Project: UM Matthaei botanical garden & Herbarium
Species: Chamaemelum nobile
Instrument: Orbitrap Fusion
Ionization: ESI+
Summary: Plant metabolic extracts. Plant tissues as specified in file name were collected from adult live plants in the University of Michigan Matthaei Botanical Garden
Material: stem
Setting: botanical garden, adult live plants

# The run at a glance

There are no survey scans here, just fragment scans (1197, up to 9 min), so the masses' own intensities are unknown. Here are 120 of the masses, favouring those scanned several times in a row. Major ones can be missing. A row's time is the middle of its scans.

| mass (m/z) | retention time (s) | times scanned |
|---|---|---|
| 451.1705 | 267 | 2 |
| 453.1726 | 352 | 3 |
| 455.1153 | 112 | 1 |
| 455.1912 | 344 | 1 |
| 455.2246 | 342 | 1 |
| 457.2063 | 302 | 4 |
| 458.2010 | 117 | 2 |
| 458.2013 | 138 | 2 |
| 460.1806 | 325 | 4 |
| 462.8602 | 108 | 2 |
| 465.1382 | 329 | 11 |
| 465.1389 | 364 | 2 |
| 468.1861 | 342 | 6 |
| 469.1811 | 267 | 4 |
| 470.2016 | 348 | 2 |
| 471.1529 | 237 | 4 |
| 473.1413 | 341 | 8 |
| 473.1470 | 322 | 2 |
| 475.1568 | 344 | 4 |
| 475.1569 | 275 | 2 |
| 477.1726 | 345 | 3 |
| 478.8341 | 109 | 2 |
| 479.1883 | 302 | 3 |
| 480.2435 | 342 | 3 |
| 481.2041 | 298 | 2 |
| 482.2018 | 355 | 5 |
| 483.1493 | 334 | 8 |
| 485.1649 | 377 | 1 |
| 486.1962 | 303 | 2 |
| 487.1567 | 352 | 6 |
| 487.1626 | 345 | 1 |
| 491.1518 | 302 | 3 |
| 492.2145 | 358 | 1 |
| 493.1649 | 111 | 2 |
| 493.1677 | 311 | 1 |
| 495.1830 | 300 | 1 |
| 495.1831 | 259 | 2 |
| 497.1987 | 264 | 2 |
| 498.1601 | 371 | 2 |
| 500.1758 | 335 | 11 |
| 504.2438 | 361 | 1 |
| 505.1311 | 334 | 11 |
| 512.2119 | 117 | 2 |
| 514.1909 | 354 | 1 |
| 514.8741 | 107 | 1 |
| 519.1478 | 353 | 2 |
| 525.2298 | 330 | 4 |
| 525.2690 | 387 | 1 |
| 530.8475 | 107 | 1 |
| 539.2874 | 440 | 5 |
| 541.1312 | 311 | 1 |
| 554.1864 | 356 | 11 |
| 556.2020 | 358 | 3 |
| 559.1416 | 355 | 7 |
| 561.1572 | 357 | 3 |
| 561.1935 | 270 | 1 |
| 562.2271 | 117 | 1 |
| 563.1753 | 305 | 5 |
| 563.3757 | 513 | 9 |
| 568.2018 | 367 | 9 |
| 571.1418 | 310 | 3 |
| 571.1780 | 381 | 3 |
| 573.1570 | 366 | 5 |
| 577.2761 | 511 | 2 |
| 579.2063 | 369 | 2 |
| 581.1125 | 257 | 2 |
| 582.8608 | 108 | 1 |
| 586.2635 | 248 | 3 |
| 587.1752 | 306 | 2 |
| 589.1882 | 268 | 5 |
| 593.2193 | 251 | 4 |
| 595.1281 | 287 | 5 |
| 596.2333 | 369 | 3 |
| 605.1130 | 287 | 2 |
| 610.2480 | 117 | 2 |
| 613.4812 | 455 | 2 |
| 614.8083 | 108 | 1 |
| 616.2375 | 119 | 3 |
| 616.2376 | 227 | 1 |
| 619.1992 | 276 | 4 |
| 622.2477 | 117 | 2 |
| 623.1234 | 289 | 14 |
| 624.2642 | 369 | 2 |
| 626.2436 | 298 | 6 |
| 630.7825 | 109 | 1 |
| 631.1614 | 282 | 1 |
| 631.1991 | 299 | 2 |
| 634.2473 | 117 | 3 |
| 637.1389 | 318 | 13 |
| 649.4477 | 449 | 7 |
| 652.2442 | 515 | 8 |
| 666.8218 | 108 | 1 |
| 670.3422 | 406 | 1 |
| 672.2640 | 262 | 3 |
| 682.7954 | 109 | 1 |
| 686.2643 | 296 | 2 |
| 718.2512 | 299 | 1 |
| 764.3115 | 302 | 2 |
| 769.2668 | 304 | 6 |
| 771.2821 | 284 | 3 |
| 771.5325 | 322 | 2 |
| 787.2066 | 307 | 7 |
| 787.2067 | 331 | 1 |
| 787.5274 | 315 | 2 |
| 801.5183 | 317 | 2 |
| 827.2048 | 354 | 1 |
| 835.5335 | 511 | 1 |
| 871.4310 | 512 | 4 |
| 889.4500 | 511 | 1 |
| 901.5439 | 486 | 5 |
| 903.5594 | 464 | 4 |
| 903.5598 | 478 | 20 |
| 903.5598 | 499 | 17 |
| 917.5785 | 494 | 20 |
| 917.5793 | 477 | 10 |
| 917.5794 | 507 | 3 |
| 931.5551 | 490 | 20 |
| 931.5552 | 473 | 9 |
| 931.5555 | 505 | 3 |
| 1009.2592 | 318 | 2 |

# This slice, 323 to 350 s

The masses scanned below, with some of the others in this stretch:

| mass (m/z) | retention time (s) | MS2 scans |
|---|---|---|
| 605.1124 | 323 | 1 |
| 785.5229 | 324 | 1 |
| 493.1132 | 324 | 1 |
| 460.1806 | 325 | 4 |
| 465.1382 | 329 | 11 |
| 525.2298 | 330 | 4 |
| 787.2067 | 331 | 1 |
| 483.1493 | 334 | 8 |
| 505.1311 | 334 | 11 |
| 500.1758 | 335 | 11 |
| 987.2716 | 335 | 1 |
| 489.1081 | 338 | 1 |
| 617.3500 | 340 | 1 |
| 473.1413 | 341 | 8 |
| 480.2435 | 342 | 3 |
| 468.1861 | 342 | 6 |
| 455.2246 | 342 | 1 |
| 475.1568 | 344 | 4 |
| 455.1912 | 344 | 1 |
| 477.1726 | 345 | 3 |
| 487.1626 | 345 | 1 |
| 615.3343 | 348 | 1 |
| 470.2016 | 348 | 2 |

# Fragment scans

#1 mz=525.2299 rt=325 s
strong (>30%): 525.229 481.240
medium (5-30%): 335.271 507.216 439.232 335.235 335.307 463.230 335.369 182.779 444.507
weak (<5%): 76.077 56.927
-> Tentative composition C24H38NaO11+.
Assigned peaks:
525.229 C24H38NaO11+ precursor
481.240 C23H38NaO9+ loss of CO2
463.230 C23H36NaO8+ loss of CH2O3
439.232 C21H36NaO8+ loss of C3H2O3
335.235 C22H32NaO+

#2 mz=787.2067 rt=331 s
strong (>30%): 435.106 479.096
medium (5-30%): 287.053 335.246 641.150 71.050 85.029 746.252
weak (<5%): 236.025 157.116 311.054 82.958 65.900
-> Tentative composition C37H39O19+. A better scan would help confirm this.
Assigned peaks:
641.150 C31H29O15+
479.096 C25H19O10+
435.106 C24H19O8+
311.054 C17H11O6+
85.029 C4H5O2+
71.050 C4H7O+

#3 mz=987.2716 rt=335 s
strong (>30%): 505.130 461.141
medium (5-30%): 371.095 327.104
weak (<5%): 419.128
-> Tentative composition C44H52NaO24+. Another ion of the same compound would help confirm this.
Assigned peaks:
371.095 C14H20NaO10+
327.104 C22H15O3+

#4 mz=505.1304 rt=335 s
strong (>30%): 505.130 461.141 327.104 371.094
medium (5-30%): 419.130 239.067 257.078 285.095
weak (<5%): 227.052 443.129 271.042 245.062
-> C22H26NaO12+; most likely C22H26O12 as [M+Na]+. No structure assigned.
Assigned peaks:
505.130 C22H26NaO12+ precursor
461.141 C21H26NaO10+ loss of CO2
419.130 C19H24NaO9+ loss of C3H2O3
371.094 C14H20NaO10+
327.104 C13H20NaO8+
285.095 C11H18NaO7+
257.078 C13H14NaO4+
239.067 C13H12NaO3+
227.052 C8H12NaO6+

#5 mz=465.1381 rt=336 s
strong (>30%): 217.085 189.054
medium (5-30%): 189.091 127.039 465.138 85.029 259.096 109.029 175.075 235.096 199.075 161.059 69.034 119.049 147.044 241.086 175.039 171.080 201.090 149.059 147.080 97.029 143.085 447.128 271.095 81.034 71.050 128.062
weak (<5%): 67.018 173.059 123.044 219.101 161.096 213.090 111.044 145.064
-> Ion formula C22H25O11+; adduct and structure open.
Assigned peaks:
465.138 C22H25O11+ precursor
447.128 C22H23O10+ loss of H2O
259.096 C15H15O4+
241.086 C15H13O3+
235.096 C13H15O4+
219.101 C13H15O3+
217.085 C13H13O3+
213.090 C14H13O2+
201.090 C13H13O2+
199.075 C13H11O2+
189.091 C12H13O2+
189.054 C11H9O3+
175.075 C11H11O2+
175.039 C10H7O3+
173.059 C11H9O2+
171.080 C12H11O+
161.096 C11H13O+
161.059 C10H9O2+
149.059 C9H9O2+
147.080 C10H11O+
147.044 C9H7O2+
145.064 C10H9O+
143.085 C11H11+
127.039 C6H7O3+
123.044 C7H7O2+
119.049 C8H7O+
111.044 C6H7O2+
109.029 C6H5O2+
97.029 C5H5O2+
85.029 C4H5O2+
81.034 C5H5O+
71.050 C4H7O+
69.034 C4H5O+
67.018 C4H3O+

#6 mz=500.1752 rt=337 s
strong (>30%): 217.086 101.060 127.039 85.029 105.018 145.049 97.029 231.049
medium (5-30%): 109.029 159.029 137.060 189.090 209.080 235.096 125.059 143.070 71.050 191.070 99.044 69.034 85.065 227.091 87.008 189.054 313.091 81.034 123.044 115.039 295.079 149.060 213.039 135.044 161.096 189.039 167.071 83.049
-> Appears at about the same time as scan 4, and together they fit one molecule, C22H26O12, as [M+Na]+ there and [M+NH4]+ here. The ion is then C22H30NO12+.
Assigned peaks:
313.091 C14H17O8+
235.096 C13H15O4+
231.049 C9H11O7+
227.091 C11H15O5+
217.086 C13H13O3+
213.039 C9H9O6+
209.080 C11H13O4+
191.070 C11H11O3+
189.090 C12H13O2+
189.054 C11H9O3+
189.039 C7H9O6+
167.071 C9H11O3+
161.096 C11H13O+
159.029 C6H7O5+
149.060 C9H9O2+
145.049 C6H9O4+
143.070 C7H11O3+
137.060 C8H9O2+
135.044 C8H7O2+
127.039 C6H7O3+
125.059 C7H9O2+
123.044 C7H7O2+
115.039 C5H7O3+
109.029 C6H5O2+
105.018 C3H5O4+
101.060 C5H9O2+
99.044 C5H7O2+
97.029 C5H5O2+
87.008 C3H3O3+
85.065 C5H9O+
85.029 C4H5O2+
83.049 C5H7O+
81.034 C5H5O+
71.050 C4H7O+
69.034 C4H5O+

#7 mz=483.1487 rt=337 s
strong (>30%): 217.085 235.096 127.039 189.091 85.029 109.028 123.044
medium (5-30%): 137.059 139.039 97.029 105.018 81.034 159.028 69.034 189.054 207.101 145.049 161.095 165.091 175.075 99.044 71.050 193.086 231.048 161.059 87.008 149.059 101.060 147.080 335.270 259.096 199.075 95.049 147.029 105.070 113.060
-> Elutes with scan 4, and the two masses fit one molecule, C22H26O12, as [M+Na]+ there and [M+H]+ here. That would make the ion C22H27O12+.
Assigned peaks:
259.096 C15H15O4+
235.096 C13H15O4+
217.085 C13H13O3+
207.101 C12H15O3+
199.075 C13H11O2+
193.086 C11H13O3+
189.091 C12H13O2+
189.054 C11H9O3+
175.075 C11H11O2+
165.091 C10H13O2+
161.095 C11H13O+
161.059 C10H9O2+
159.028 C6H7O5+
149.059 C9H9O2+
147.080 C10H11O+
147.029 C5H7O5+
145.049 C6H9O4+
139.039 C7H7O3+
137.059 C8H9O2+
127.039 C6H7O3+
123.044 C7H7O2+
113.060 C6H9O2+
109.028 C6H5O2+
105.070 C8H9+
105.018 C3H5O4+
101.060 C5H9O2+
99.044 C5H7O2+
97.029 C5H5O2+
95.049 C6H7O+
87.008 C3H3O3+
85.029 C4H5O2+
81.034 C5H5O+
71.050 C4H7O+
69.034 C4H5O+

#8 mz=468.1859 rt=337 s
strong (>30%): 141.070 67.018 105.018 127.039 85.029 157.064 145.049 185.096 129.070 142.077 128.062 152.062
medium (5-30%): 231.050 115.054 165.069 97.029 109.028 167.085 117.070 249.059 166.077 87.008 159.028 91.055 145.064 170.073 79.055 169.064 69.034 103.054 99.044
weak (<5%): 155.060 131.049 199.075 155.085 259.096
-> C22H30NO10+; most likely C22H26O10 as [M+NH4]+. No structure assigned. Class: Fatty Acyls.
Assigned peaks:
231.050 C9H11O7+
199.075 C13H11O2+
185.096 C13H13O+
169.064 C12H9O+
167.085 C13H11+
166.077 C13H10+•
165.069 C13H9+
159.028 C6H7O5+
157.064 C11H9O+
155.085 C12H11+
152.062 C12H8+•
145.064 C10H9O+
145.049 C6H9O4+
142.077 C11H10+•
141.070 C11H9+
131.049 C9H7O+
129.070 C10H9+
128.062 C10H8+•
127.039 C6H7O3+
117.070 C9H9+
115.054 C9H7+
109.028 C6H5O2+
105.018 C3H5O4+
103.054 C8H7+
99.044 C5H7O2+
97.029 C5H5O2+
91.055 C7H7+
87.008 C3H3O3+
85.029 C4H5O2+
79.055 C6H7+
69.034 C4H5O+
67.018 C4H3O+

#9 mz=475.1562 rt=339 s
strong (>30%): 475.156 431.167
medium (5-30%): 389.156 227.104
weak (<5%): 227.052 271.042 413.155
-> C22H28NaO10+; most likely C22H28O10 as [M+Na]+. No structure assigned.
Assigned peaks:
475.156 C22H28NaO10+ precursor
431.167 C21H28NaO8+ loss of CO2
389.156 C19H26NaO7+ loss of C3H2O3
271.042 C9H12NaO8+
227.104 C13H16NaO2+
227.052 C8H12NaO6+

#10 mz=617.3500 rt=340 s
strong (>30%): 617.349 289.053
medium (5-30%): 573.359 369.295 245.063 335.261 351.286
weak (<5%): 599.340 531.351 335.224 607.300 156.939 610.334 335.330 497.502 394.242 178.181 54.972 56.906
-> C29H54NaO12+; most likely C29H54O12 as [M+Na]+. No structure assigned.
Assigned peaks:
617.349 C29H54NaO12+ precursor
599.340 C29H52NaO11+ loss of H2O
573.359 C28H54NaO10+ loss of CO2
531.351 C26H52NaO9+ loss of C3H2O3
351.286 C20H40NaO3+
335.224 C20H31O4+
289.053 C9H14NaO9+
245.063 C8H14NaO7+

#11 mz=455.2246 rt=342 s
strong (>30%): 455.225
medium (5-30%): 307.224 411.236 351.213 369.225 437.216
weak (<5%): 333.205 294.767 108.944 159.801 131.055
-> Tentative composition C21H36NaO9+.
Assigned peaks:
455.225 C21H36NaO9+ precursor
437.216 C21H34NaO8+ loss of H2O
411.236 C20H36NaO7+ loss of CO2
369.225 C18H34NaO6+ loss of C3H2O3
351.213 C18H32NaO5+
307.224 C17H32NaO3+

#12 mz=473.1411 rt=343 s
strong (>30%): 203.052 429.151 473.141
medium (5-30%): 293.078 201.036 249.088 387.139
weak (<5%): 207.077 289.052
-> Comes out with scan 8, and the two masses fit one molecule, C22H26O10, as [M+NH4]+ there and [M+Na]+ here. So this ion is probably C22H26NaO10+.
Assigned peaks:
473.141 C22H26NaO10+ precursor
429.151 C21H26NaO8+ loss of CO2
293.078 C16H14NaO4+
289.052 C9H14NaO9+
249.088 C15H14NaO2+
207.077 C13H12NaO+
203.052 C6H12NaO6+
201.036 C6H10NaO6+
Candidates for C22H26O10 [M+Na]+, with the chance of each:
CC#CC#CC#CC=CCCC(COC(=O)CC(=O)O)OC1OC(CO)C(O)C(O)C1O 18%
none of these 82%

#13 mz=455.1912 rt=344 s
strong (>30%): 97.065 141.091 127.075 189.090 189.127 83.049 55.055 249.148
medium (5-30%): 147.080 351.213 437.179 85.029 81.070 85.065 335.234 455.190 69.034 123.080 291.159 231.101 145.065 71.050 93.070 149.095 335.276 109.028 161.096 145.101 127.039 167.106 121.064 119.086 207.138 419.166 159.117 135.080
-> Ion formula C22H31O10+; adduct and structure open.
Assigned peaks:
455.190 C22H31O10+ precursor
437.179 C22H29O9+ loss of H2O
291.159 C17H23O4+
249.148 C15H21O3+
231.101 C14H15O3+
207.138 C13H19O2+
189.127 C13H17O+
189.090 C12H13O2+
167.106 C10H15O2+
161.096 C11H13O+
159.117 C12H15+
149.095 C10H13O+
147.080 C10H11O+
145.101 C11H13+
145.065 C10H9O+
141.091 C8H13O2+
135.080 C9H11O+
127.075 C7H11O2+
127.039 C6H7O3+
123.080 C8H11O+
121.064 C8H9O+
119.086 C9H11+
109.028 C6H5O2+
97.065 C6H9O+
93.070 C7H9+
85.065 C5H9O+
85.029 C4H5O2+
83.049 C5H7O+
81.070 C6H9+
71.050 C4H7O+
69.034 C4H5O+
55.055 C4H7+

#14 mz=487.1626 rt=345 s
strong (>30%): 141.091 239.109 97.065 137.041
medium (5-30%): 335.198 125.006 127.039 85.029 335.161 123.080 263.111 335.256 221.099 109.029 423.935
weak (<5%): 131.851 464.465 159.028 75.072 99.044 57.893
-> Tentative composition C25H27O10+. A better scan would help confirm this.
Assigned peaks:
159.028 C6H7O5+
141.091 C8H13O2+
127.039 C6H7O3+
123.080 C8H11O+
109.029 C6H5O2+
99.044 C5H7O2+
97.065 C6H9O+
85.029 C4H5O2+

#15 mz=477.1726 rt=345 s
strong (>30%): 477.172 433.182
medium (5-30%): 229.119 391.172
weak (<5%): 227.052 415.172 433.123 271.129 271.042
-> C22H30NaO10+; most likely C22H30O10 as [M+Na]+. No structure assigned.
Assigned peaks:
477.172 C22H30NaO10+ precursor
433.182 C21H30NaO8+ loss of CO2
415.172 C21H28NaO7+ loss of CH2O3
391.172 C19H28NaO7+ loss of C3H2O3
229.119 C13H18NaO2+
227.052 C8H12NaO6+

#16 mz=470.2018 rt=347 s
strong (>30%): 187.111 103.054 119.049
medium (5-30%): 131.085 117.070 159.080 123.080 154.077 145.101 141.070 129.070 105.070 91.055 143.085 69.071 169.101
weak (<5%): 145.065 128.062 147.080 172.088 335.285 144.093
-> Elutes with scan 9, and together they fit one molecule, C22H28O10, as [M+Na]+ there and [M+NH4]+ here. The ion is then C22H32NO10+.
Assigned peaks:
187.111 C13H15O+
169.101 C13H13+
159.080 C11H11O+
145.101 C11H13+
145.065 C10H9O+
143.085 C11H11+
141.070 C11H9+
131.085 C10H11+
129.070 C10H9+
123.080 C8H11O+
119.049 C8H7O+
117.070 C9H9+
105.070 C8H9+
103.054 C8H7+
91.055 C7H7+
69.071 C5H9+

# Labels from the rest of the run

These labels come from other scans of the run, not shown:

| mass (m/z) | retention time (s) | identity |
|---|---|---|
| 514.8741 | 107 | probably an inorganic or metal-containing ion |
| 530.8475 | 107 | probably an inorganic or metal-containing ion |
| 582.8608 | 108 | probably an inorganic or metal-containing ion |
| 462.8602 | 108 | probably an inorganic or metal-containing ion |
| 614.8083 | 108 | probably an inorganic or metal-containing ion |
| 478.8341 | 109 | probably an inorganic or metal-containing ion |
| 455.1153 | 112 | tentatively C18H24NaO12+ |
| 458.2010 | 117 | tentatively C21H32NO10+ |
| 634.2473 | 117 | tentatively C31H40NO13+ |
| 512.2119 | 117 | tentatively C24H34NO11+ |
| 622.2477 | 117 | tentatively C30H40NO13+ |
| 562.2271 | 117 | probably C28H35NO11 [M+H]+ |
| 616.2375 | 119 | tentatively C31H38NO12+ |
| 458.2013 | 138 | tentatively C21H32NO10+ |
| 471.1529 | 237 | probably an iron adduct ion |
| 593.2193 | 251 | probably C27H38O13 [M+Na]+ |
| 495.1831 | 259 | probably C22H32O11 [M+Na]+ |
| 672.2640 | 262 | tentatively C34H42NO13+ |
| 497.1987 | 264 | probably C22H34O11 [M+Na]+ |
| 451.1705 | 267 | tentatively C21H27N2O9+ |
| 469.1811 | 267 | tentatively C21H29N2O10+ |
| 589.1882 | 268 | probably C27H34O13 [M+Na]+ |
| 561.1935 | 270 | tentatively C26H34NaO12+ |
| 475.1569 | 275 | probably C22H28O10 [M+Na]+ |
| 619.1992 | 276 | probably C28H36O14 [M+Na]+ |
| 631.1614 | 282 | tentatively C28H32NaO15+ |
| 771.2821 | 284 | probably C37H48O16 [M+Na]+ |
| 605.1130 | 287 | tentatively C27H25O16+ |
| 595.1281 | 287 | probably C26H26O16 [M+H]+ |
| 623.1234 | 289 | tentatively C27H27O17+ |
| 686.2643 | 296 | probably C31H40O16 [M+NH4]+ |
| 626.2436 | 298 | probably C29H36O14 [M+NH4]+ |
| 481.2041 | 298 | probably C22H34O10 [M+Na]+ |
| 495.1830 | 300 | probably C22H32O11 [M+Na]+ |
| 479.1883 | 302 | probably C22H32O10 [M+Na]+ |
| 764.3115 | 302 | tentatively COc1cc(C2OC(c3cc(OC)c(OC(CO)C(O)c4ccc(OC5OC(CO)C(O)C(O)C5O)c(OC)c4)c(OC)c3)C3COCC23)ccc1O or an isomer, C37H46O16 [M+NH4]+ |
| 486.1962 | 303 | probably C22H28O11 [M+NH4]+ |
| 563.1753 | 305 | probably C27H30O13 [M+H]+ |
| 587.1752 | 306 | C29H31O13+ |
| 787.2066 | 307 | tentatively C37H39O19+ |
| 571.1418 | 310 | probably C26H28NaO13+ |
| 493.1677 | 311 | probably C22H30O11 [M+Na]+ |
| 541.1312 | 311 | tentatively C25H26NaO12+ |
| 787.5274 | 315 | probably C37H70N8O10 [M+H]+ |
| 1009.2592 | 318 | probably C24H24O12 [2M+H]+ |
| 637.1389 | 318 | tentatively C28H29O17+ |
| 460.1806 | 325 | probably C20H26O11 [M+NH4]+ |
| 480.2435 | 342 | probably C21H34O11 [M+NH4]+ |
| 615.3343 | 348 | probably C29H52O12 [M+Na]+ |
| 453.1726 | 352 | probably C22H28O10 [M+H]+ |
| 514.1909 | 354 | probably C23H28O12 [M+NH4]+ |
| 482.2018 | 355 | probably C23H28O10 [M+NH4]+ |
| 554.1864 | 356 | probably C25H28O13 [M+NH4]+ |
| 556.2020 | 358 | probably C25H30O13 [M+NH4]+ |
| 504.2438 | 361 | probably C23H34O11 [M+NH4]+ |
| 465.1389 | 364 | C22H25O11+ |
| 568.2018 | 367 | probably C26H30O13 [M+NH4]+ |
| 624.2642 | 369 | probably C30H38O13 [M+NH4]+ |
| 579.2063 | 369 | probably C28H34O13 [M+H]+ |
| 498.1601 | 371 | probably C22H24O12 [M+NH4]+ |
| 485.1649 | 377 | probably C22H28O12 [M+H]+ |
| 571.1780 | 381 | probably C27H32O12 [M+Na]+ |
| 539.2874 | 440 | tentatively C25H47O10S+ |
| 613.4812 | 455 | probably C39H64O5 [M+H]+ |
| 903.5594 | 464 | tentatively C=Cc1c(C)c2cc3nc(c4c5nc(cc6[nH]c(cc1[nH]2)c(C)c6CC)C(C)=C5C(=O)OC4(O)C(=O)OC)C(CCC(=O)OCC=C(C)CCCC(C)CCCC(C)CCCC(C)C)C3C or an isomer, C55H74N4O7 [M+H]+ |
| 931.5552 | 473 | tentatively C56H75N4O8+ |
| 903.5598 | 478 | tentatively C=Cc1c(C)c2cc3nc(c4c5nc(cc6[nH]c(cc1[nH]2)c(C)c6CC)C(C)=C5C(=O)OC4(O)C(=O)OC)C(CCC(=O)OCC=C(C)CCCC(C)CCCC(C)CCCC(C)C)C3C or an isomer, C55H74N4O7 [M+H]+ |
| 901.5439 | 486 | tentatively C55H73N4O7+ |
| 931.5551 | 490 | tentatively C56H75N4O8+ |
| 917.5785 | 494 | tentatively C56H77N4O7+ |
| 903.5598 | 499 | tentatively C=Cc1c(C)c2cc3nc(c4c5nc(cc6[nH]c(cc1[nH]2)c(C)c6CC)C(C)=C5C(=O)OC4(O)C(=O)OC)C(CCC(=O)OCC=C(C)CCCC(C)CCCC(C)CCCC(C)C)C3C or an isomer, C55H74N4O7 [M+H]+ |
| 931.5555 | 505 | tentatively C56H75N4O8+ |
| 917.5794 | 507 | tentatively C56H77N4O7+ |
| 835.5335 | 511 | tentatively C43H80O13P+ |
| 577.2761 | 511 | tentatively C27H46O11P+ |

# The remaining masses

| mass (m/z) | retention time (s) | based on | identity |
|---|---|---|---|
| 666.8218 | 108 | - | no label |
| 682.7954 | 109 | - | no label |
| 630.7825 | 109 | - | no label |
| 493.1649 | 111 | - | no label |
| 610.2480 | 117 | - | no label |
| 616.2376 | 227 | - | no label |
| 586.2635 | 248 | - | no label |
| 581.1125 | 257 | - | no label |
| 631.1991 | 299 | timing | probably [M+Na]+ of the molecule that gives 626.2436 (C29H36O14) |
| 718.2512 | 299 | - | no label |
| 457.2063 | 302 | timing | probably [M+H]+ of the molecule that gives 479.1883 (C22H32O10) |
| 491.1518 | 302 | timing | probably [M+Na]+ of the molecule that gives 486.1962 (C22H28O11) |
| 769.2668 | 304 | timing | probably [M+Na]+ of the molecule that gives 764.3115 (C37H46O16) |
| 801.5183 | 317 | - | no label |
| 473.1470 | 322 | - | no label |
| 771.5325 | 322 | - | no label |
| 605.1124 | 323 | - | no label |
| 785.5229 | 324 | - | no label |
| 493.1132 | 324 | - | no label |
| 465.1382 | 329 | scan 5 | C22H25O11+ |
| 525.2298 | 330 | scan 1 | tentatively C24H38NaO11+ |
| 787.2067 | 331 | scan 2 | tentatively C37H39O19+ |
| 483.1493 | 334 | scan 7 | probably C22H26O12 [M+H]+ |
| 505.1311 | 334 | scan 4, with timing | probably [M+Na]+ of the molecule that gives 483.1493 (C22H26O12) |
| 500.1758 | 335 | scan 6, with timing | probably [M+NH4]+ of the molecule that gives 483.1493 (C22H26O12) |
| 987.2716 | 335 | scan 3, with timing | probably [2M+Na]+ of the molecule that gives 483.1493 (C22H26O12) |
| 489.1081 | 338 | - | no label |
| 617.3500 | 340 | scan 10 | probably C29H54O12 [M+Na]+ |
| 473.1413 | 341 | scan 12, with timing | probably [M+Na]+ of the molecule that gives 468.1861 (C22H26O10) |
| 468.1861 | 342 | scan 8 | probably C22H26O10 [M+NH4]+ |
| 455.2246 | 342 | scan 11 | tentatively C21H36NaO9+ |
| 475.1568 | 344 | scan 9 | probably C22H28O10 [M+Na]+ |
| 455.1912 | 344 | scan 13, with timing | probably [M+H]+ of the molecule that gives 477.1726 (C22H30O10) |
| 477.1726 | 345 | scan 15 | probably C22H30O10 [M+Na]+ |
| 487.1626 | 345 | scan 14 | tentatively C25H27O10+ |
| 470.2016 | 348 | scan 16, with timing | probably [M+NH4]+ of the molecule that gives 475.1568 (C22H28O10) |
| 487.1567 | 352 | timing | probably [M+Na]+ of the molecule that gives 482.2018 (C23H28O10) |
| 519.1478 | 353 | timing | probably [M+Na]+ of the molecule that gives 514.1909 (C23H28O12) |
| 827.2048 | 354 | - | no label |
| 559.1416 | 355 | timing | probably [M+Na]+ of the molecule that gives 554.1864 (C25H28O13) |
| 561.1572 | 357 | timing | probably [M+Na]+ of the molecule that gives 556.2020 (C25H30O13) |
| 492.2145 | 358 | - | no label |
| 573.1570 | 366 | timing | probably [M+Na]+ of the molecule that gives 568.2018 (C26H30O13) |
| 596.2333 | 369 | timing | probably [M+NH4]+ of the molecule that gives 579.2063 (C28H34O13) |
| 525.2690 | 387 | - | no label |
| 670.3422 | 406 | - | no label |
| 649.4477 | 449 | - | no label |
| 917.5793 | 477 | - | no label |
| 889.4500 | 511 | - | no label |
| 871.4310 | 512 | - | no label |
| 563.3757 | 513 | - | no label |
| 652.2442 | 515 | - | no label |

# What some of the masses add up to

- At 298 s, 2 masses probably come from one molecule, C29H36O14: 626.2436 [M+NH4]+ and 631.1991 [M+Na]+.
- At 302 s, 2 masses probably come from one molecule, C22H32O10: 479.1883 [M+Na]+ and 457.2063 [M+H]+.
- At 302 s, 2 masses probably come from one molecule, tentatively COc1cc(C2OC(c3cc(OC)c(OC(CO)C(O)c4ccc(OC5OC(CO)C(O)C(O)C5O)c(OC)c4)c(OC)c3)C3COCC23)ccc1O or an isomer (C37H46O16): 764.3115 [M+NH4]+ and 769.2668 [M+Na]+.
- At 303 s, 2 masses probably come from one molecule, C22H28O11: 486.1962 [M+NH4]+ and 491.1518 [M+Na]+.
- At 334 s, 4 masses probably come from one molecule, C22H26O12: 483.1493 [M+H]+, 505.1311 [M+Na]+, 500.1758 [M+NH4]+ and 987.2716 [2M+Na]+.
- At 342 s, 2 masses probably come from one molecule, C22H26O10: 468.1861 [M+NH4]+ and 473.1413 [M+Na]+.
- At 344 s, 2 masses probably come from one molecule, C22H28O10: 475.1568 [M+Na]+ and 470.2016 [M+NH4]+.
- At 345 s, 2 masses probably come from one molecule, C22H30O10: 477.1726 [M+Na]+ and 455.1912 [M+H]+.
- At 354 s, 2 masses probably come from one molecule, C23H28O12: 514.1909 [M+NH4]+ and 519.1478 [M+Na]+.
- At 355 s, 2 masses probably come from one molecule, C23H28O10: 482.2018 [M+NH4]+ and 487.1567 [M+Na]+.
- At 356 s, 2 masses probably come from one molecule, C25H28O13: 554.1864 [M+NH4]+ and 559.1416 [M+Na]+.
- At 358 s, 2 masses probably come from one molecule, C25H30O13: 556.2020 [M+NH4]+ and 561.1572 [M+Na]+.
- At 367 s, 2 masses probably come from one molecule, C26H30O13: 568.2018 [M+NH4]+ and 573.1570 [M+Na]+.
- At 369 s, 2 masses probably come from one molecule, C28H34O13: 579.2063 [M+H]+ and 596.2333 [M+NH4]+.